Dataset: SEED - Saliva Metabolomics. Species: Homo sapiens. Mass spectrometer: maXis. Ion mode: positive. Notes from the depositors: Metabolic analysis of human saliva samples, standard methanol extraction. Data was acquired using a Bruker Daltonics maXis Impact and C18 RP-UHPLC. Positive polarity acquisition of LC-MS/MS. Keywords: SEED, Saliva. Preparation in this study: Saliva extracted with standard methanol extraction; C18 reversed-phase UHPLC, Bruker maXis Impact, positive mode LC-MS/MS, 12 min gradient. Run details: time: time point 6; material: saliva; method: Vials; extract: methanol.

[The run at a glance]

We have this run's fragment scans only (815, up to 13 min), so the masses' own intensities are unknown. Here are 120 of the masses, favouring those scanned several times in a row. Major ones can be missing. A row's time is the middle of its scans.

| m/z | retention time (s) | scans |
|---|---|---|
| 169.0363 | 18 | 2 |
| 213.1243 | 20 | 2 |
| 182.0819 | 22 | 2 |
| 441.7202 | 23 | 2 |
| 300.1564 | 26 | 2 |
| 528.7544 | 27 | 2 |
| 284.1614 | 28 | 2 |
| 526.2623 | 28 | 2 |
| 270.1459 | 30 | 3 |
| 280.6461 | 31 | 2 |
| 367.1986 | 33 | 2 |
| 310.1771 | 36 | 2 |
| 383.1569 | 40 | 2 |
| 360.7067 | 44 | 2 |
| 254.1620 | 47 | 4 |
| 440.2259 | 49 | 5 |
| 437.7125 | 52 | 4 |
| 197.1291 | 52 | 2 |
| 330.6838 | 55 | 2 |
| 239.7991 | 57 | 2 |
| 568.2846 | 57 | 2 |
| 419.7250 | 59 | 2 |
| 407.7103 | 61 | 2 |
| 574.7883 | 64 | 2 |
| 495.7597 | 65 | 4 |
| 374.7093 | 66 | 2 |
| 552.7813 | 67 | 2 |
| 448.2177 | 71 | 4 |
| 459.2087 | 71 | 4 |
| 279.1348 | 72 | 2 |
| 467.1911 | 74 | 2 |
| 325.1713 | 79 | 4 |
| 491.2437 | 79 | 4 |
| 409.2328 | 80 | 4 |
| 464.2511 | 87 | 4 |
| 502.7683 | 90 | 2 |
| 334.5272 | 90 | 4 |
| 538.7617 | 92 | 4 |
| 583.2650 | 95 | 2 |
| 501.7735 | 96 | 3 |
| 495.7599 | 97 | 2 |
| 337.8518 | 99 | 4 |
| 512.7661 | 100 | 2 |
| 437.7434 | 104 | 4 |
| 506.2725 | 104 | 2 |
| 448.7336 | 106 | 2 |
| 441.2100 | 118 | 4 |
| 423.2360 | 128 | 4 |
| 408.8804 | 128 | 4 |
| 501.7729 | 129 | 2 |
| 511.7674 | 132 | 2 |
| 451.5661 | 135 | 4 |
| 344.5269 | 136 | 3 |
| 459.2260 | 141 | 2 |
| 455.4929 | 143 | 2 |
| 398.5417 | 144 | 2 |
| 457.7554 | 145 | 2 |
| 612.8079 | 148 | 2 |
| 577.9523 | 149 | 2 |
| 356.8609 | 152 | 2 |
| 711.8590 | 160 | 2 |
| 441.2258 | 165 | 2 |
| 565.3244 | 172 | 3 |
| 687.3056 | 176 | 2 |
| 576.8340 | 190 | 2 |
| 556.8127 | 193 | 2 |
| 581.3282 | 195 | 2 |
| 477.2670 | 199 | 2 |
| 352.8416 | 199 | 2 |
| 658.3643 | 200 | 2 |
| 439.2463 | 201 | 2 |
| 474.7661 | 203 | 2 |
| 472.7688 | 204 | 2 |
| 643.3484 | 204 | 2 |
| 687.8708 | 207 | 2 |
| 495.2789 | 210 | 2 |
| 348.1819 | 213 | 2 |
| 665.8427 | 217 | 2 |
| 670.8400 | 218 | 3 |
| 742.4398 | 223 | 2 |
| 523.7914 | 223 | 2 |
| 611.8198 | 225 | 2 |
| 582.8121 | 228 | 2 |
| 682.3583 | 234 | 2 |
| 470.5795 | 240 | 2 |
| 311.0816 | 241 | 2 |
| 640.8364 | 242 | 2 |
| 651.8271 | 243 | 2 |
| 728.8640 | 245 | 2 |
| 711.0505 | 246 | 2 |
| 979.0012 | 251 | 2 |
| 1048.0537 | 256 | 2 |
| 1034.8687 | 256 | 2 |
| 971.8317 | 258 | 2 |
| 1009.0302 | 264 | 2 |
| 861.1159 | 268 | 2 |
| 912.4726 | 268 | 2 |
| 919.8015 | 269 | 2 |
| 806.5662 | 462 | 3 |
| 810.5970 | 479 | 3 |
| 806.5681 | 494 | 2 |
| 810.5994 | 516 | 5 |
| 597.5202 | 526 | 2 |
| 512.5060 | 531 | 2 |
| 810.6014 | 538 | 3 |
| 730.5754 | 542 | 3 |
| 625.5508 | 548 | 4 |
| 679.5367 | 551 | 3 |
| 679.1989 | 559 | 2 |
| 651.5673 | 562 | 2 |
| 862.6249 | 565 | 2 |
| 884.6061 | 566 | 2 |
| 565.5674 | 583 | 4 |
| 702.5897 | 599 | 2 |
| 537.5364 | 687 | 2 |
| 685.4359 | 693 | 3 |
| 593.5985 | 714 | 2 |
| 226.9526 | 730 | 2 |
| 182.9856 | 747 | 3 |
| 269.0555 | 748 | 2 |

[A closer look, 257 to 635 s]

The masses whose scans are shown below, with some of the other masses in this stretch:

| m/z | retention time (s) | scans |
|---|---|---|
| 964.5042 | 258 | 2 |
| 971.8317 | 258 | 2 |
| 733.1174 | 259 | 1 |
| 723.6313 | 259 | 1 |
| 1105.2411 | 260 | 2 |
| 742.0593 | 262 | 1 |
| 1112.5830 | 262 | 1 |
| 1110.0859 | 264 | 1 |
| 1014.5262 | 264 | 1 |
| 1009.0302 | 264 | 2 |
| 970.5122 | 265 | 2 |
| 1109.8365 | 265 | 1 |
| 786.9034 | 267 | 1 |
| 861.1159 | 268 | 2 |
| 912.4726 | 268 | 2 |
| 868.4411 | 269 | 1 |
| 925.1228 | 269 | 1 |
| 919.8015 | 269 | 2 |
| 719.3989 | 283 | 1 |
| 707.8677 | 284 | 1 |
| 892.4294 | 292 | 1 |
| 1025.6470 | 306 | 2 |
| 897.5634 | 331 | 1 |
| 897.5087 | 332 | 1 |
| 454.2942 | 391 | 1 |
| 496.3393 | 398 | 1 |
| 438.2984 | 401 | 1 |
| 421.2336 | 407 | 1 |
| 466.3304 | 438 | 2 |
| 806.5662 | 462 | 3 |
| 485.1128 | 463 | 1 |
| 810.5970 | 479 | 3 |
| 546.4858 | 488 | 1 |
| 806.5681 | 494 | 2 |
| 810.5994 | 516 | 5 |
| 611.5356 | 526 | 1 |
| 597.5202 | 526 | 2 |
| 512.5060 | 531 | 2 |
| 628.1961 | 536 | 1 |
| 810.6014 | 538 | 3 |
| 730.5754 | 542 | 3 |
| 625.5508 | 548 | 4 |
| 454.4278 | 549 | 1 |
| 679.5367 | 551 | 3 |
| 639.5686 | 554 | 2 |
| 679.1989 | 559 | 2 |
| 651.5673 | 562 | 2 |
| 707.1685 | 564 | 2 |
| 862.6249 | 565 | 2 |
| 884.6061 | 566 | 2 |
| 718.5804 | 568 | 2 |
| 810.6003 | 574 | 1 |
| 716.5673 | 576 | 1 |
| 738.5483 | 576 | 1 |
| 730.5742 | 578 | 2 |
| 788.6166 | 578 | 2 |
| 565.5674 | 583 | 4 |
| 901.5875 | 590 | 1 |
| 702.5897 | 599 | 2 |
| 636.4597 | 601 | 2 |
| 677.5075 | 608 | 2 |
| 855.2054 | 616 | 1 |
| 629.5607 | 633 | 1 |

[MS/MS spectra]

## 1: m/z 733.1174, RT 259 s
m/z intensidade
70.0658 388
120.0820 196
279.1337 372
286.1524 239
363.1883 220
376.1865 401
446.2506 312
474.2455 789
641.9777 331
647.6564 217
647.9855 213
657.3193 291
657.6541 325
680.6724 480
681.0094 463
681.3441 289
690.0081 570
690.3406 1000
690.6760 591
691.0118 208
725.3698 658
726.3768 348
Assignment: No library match. No formula scored well. Small ions: 120.0820 C8H10N+, 70.0658 C4H8N+. Often a marker: 120.0820 (phenylalanine immonium), 70.0658 (proline immonium); isomers are possible.

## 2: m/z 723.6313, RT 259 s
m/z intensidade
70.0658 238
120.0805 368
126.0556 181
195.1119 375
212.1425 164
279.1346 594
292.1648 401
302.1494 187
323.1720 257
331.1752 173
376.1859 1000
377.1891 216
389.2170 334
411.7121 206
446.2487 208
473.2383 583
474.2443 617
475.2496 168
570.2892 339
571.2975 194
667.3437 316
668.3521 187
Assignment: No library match. No formula scored well. Small ions: 126.0556 C6H8NO2+, 120.0805 C8H10N+, 70.0658 C4H8N+. Often a marker: 120.0805 (phenylalanine immonium), 70.0658 (proline immonium); isomers are possible.

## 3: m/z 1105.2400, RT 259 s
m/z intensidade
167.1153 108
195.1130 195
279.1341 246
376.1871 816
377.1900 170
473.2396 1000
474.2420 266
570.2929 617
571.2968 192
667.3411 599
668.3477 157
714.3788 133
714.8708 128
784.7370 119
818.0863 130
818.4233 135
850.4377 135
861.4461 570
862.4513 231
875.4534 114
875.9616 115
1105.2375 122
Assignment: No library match. No formula scored well.

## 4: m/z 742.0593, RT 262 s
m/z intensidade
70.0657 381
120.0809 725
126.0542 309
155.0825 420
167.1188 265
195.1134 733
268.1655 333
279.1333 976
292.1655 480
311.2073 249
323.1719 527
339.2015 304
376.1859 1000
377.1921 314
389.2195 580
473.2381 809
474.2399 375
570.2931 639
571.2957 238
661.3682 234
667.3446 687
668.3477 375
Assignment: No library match. No formula scored well. Small ions: 167.1188 C9H15N2O+, 120.0809 C8H10N+, 70.0657 C4H8N+. Often a marker: 120.0809 (phenylalanine immonium), 70.0657 (proline immonium); isomers are possible.

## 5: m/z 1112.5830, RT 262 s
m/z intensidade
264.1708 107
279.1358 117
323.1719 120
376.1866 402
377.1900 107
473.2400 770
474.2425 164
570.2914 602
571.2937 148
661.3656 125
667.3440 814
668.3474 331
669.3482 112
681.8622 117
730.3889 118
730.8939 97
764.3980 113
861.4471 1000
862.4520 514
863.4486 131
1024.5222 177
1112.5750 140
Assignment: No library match. No formula scored well.

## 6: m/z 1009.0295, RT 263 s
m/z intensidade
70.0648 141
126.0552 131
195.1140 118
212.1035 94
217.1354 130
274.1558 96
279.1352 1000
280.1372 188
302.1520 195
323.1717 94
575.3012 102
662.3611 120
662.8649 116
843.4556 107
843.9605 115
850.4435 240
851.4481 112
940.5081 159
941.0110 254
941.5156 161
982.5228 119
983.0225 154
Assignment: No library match. No formula scored well. Small ions: 70.0648 C4H8N+.

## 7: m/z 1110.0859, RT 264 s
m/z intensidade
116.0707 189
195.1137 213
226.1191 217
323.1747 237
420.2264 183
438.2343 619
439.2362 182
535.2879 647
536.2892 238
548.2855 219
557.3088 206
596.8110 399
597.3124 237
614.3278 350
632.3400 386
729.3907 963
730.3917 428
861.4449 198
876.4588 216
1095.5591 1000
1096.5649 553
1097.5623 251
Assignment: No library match. No formula scored well. Small ions: 116.0707 C5H10NO2+.

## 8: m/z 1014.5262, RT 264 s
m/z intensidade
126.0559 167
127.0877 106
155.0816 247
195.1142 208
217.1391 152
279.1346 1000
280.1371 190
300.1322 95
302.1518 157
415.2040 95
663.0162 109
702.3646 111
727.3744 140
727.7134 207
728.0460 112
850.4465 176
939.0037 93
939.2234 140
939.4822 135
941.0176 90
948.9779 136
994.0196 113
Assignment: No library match. No formula scored well. Small ions: 127.0877 C6H11N2O+, 126.0559 C6H8NO2+.

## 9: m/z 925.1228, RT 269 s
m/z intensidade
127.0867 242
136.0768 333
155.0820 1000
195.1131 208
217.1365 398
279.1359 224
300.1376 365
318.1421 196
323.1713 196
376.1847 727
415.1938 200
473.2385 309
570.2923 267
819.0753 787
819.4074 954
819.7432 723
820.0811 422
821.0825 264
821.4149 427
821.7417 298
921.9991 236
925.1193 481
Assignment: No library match. No formula scored well. Small ions: 136.0768 C8H10NO+. Often a marker: 136.0768 (tyrosine immonium); isomers are possible.

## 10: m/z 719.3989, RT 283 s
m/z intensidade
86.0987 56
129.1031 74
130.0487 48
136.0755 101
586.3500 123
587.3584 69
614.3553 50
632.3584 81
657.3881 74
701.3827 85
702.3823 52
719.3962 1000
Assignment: Level 4: C40H47FN10O2 | [M+H]+.
Assigned peaks: 129.1031: C6H13N2O+; 632.3584: C37H44N8O2+•; 701.3827: C40H46FN10O+; 719.3962: C40H48FN10O2+ precursor

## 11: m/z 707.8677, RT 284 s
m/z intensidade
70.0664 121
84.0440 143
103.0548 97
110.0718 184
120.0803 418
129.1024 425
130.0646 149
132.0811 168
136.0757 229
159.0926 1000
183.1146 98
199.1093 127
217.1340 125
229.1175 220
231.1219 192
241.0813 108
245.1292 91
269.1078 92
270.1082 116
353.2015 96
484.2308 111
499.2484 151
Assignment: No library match. No formula scored well. Small ions: 159.0926 C10H11N2+, 132.0811 C9H10N+, 103.0548 C8H7+, 84.0440 C4H6NO+. Often a marker: 159.0926 (tryptophan immonium); isomers are possible.

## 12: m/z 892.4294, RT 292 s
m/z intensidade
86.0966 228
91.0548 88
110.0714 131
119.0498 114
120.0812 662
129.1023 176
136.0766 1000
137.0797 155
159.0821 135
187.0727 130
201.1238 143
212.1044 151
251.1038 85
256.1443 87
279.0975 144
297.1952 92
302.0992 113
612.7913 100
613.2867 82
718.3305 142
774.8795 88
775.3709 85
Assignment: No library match. No formula scored well. Small ions: 136.0766 C8H10NO+, 120.0812 C8H10N+, 110.0714 C5H8N3+, 91.0548 C7H7+, 86.0966 C5H12N+. Often a marker: 136.0766 (tyrosine immonium), 120.0812 (phenylalanine immonium), 86.0966 (leucine or isoleucine immonium); isomers are possible.

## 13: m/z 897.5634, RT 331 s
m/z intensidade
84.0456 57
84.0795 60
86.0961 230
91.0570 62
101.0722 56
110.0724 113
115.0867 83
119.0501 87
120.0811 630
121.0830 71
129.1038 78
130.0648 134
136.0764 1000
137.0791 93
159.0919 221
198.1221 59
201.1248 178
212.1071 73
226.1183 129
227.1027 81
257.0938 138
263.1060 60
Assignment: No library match. No formula scored well. Small ions: 159.0919 C10H11N2+, 136.0764 C8H10NO+, 130.0648 C9H8N+, 120.0811 C8H10N+, 115.0867 C5H11N2O+, 86.0961 C5H12N+. Often a marker: 159.0919 (tryptophan immonium), 136.0764 (tyrosine immonium), 120.0811 (phenylalanine immonium); isomers are possible.

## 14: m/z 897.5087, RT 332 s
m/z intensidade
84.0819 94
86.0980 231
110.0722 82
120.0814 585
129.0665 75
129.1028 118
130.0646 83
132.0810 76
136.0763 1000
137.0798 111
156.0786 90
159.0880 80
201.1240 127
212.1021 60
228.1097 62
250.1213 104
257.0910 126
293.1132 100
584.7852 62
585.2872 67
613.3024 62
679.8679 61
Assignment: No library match. No formula scored well. Small ions: 136.0763 C8H10NO+, 132.0810 C9H10N+, 129.1028 C6H13N2O+, 129.0665 C5H9N2O2+, 120.0814 C8H10N+, 84.0819 C5H10N+. Often a marker: 136.0763 (tyrosine immonium), 120.0814 (phenylalanine immonium); isomers are possible.

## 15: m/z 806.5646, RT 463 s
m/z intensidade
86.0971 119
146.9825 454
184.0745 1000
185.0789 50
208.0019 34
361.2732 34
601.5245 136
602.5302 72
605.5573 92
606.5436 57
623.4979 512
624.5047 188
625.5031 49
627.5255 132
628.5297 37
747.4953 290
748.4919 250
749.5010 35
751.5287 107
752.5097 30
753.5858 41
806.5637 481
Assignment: Ion formula probably C44H82NNaO8P+. Estimated probability 0.74.
Assigned peaks: 86.0971: C5H12N+; 146.9825: C2H5NaO4P+; 606.5436: C36H73NNaO4+; 747.4953: C41H73NaO8P+; 748.4919: C40H72NNaO8P+; 753.5858: C44H82O7P+; 806.5637: C44H82NNaO8P+ precursor

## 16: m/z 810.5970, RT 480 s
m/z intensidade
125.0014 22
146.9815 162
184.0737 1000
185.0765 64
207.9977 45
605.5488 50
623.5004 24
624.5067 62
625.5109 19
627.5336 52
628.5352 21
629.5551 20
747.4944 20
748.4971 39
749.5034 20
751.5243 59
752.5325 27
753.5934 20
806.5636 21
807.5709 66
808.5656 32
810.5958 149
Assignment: Ion C46H85NO8P+, likely [M+H]+ of C46H84NO8P; structure open. This scan alone may not settle the call. Estimated probability 0.88.
Assigned peaks: 184.0737: C5H15NO4P+; 810.5958: C46H85NO8P+ precursor

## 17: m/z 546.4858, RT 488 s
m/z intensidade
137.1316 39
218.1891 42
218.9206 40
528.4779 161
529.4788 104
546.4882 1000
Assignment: Ion formula probably C35H64NO3+. This scan alone may not settle the call. Estimated probability 0.89.
Assigned peaks: 528.4779: C35H62NO2+; 546.4882: C35H64NO3+ precursor

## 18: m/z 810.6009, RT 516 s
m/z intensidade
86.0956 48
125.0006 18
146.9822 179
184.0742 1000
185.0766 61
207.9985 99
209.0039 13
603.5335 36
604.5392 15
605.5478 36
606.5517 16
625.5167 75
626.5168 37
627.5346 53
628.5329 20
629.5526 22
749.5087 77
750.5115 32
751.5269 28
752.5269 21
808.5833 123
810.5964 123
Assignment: The ion is C44H86NNaO8P+. Estimated probability 0.95. Class: Glycerophospholipids.
Assigned peaks: 146.9822: C2H5NaO4P+; 207.9985: C3H8NNaO6P+; 810.5964: C44H86NNaO8P+ precursor

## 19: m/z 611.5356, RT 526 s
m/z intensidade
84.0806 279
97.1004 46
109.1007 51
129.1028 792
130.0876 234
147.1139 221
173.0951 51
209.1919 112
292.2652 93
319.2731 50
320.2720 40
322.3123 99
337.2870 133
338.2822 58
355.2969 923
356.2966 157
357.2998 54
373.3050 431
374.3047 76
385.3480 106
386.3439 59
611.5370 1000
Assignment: Ion C36H71N2O5+, likely [M+H]+ of C36H70N2O5; structure open. Estimated probability 0.99. Class: Carboxylic acids and derivatives.
Possible structures for C36H70N2O5 [M+H]+ (probability): CCCCCCCCCCCCCCCC(=O)OC(CCCCCCCCCCC)CC(=O)NC(CCCCN)C(=O)O (in silico): 17%; CCCCCCCCCCCCCCCC(=O)NCCCCC(NC(=O)CC(O)CCCCCCCCCCC)C(=O)O (in silico): 3%; other: 80%
Assigned peaks: 84.0806: C5H10N+; 109.1007: C8H13+; 129.1028: C6H13N2O+; 130.0876: C6H12NO2+; 147.1139: C6H15N2O2+; 209.1919: C14H25O+; 292.2652: C19H34NO+; 322.3123: C21H40NO+; 337.2870: C20H37N2O2+; 355.2969: C20H39N2O3+; 611.5370: C36H71N2O5+ precursor

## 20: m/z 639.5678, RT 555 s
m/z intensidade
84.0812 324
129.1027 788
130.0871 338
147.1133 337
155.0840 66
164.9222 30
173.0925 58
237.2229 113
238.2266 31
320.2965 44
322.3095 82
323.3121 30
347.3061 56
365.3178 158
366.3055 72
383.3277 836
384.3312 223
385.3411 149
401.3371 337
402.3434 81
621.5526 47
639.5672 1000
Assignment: Ion C38H75N2O5+, likely [M+H]+ of C38H74N2O5; structure open. Estimated probability 0.99.
Possible structures for C38H74N2O5 [M+H]+ (probability): CCCCCCCCCCCCCCCC(=O)OC(CCCCCCCCCCCCC)CC(=O)NC(CCCCN)C(=O)O (in silico): 15%; CCCCCCCCCCCCCCCC(=O)NCCCCC(NC(=O)CC(O)CCCCCCCCCCCCC)C(=O)O (in silico): 5%; other: 80%
Assigned peaks: 84.0812: C5H10N+; 129.1027: C6H13N2O+; 130.0871: C6H12NO2+; 147.1133: C6H15N2O2+; 173.0925: C7H13N2O3+; 237.2229: C16H29O+; 320.2965: C21H38NO+; 347.3061: C22H39N2O+; 365.3178: C22H41N2O2+; 383.3277: C22H43N2O3+; 401.3371: C22H45N2O4+; 639.5672: C38H75N2O5+ precursor

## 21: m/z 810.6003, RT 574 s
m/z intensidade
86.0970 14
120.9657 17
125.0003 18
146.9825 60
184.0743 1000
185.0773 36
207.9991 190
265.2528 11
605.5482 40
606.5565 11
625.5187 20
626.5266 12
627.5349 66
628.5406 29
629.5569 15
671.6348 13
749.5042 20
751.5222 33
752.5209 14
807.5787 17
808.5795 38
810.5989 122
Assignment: The ion is C44H86NNaO8P+. Estimated probability 0.95.
Assigned peaks: 146.9825: C2H5NaO4P+; 207.9991: C3H8NNaO6P+; 810.5989: C44H86NNaO8P+ precursor

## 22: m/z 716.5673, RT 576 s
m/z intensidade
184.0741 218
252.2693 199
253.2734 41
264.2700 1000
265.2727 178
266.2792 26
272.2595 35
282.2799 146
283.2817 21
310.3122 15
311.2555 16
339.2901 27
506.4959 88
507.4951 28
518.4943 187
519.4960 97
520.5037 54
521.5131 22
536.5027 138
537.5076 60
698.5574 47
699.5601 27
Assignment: HexCer 34:1;O3, C40H77NO9, [M+H]+ (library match). Sum composition; the individual chains are not resolved.
Assigned peaks: 252.2693: C17H34N+; 264.2700: C18H34N+; 272.2595: C16H34NO2+; 282.2799: C18H36NO+; 506.4959: C33H64NO2+; 698.5574: C40H76NO8+

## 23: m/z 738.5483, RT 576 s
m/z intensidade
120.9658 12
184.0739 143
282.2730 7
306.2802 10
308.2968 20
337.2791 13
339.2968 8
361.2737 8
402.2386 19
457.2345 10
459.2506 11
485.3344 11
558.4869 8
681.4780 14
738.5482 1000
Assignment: Comes out with scan 22, and the two masses fit one molecule, C40H77NO9, as [M+H]+ there and [M+Na]+ here. From this scan alone: Lipid: PC O-34:5 (C42H76NO7P, [M+H]+).
Assigned peaks: 184.0739: C5H15NO4P+; 306.2802: C20H36NO+; 308.2968: C20H38NO+; 361.2737: C23H37O3+; 457.2345: C23H38O7P+; 459.2506: C23H40O7P+; 738.5482: C42H77NO7P+ precursor

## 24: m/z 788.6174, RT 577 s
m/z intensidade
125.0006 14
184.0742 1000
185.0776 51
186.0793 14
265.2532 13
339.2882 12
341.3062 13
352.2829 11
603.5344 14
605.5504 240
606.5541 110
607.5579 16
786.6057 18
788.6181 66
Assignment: phosphatidylcholine; PC 36:1; C44H86NO8P; [M+H]+. Only the total of carbons and double bonds is known.
Assigned peaks: 184.0742: C5H15NO4P+; 605.5504: C39H73O4+; 788.6181: C44H87NO8P+ precursor

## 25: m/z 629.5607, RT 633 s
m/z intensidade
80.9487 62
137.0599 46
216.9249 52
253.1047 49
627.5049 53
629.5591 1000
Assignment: Reads as inorganic or metal-containing ion. Estimated probability 0.65.

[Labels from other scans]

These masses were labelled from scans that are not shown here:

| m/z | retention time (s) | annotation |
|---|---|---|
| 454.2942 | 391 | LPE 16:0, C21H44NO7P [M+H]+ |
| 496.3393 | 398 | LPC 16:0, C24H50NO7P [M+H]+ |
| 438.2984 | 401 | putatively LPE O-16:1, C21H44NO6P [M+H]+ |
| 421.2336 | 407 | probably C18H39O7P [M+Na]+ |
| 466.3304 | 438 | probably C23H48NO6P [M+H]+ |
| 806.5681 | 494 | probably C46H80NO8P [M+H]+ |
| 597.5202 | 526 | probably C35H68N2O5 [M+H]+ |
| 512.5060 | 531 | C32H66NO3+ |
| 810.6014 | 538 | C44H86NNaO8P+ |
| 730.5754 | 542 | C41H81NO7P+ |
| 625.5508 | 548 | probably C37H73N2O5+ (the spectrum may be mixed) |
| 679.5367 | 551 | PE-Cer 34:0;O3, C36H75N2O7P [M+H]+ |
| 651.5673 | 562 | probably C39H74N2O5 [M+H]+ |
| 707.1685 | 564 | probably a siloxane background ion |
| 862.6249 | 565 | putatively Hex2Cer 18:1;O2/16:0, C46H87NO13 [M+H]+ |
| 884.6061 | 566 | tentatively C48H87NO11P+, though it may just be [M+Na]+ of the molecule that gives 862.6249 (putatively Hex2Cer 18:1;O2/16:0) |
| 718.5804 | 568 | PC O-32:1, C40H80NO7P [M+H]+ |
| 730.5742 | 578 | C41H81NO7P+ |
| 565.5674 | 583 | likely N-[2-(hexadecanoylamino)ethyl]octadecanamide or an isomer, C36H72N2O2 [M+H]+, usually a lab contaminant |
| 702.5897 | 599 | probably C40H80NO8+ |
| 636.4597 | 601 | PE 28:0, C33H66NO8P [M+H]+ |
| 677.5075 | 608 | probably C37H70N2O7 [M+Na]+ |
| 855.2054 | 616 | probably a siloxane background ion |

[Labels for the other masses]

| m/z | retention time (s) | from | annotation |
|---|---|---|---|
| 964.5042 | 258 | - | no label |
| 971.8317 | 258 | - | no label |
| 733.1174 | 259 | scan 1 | no label |
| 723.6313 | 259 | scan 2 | no label |
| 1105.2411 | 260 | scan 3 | no label |
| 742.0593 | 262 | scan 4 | no label |
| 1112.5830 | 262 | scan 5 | no label |
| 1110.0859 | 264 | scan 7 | no label |
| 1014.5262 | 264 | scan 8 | no label |
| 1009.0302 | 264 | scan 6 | no label |
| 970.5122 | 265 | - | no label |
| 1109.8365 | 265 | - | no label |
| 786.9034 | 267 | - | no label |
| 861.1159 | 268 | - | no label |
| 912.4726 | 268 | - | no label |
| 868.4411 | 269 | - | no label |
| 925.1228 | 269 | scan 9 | no label |
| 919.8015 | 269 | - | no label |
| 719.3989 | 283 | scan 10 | probably C40H47FN10O2 [M+H]+ |
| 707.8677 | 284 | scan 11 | no label |
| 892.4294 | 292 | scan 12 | no label |
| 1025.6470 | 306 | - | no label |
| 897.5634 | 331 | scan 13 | no label |
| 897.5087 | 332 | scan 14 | no label |
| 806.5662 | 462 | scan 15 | tentatively C44H82NNaO8P+ |
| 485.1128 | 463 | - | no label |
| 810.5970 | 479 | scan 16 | probably C46H84NO8P [M+H]+ |
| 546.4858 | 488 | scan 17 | tentatively C35H64NO3+ |
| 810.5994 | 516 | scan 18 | C44H86NNaO8P+ |
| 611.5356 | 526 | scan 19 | probably C36H70N2O5 [M+H]+ |
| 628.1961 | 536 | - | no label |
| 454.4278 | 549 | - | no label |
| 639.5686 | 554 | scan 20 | probably C38H74N2O5 [M+H]+ |
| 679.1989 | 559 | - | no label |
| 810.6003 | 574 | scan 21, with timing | probably [M+Na]+ of the molecule that gives 788.6166 (PC 36:1) |
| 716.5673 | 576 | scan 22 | putatively HexCer 34:1;O3, C40H77NO9 [M+H]+ |
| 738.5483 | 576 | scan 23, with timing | PC O-34:5, C42H76NO7P [M+H]+, though it may just be [M+Na]+ of the molecule that gives 716.5673 (putatively HexCer 34:1;O3) |
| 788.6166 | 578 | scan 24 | PC 36:1, C44H86NO8P [M+H]+ |
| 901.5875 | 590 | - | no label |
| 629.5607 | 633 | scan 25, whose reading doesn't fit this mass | no label |

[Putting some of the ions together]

- At 578 s, 2 masses probably come from one molecule, PC 36:1 (C44H86NO8P): 788.6166 [M+H]+ and 810.6003 [M+Na]+.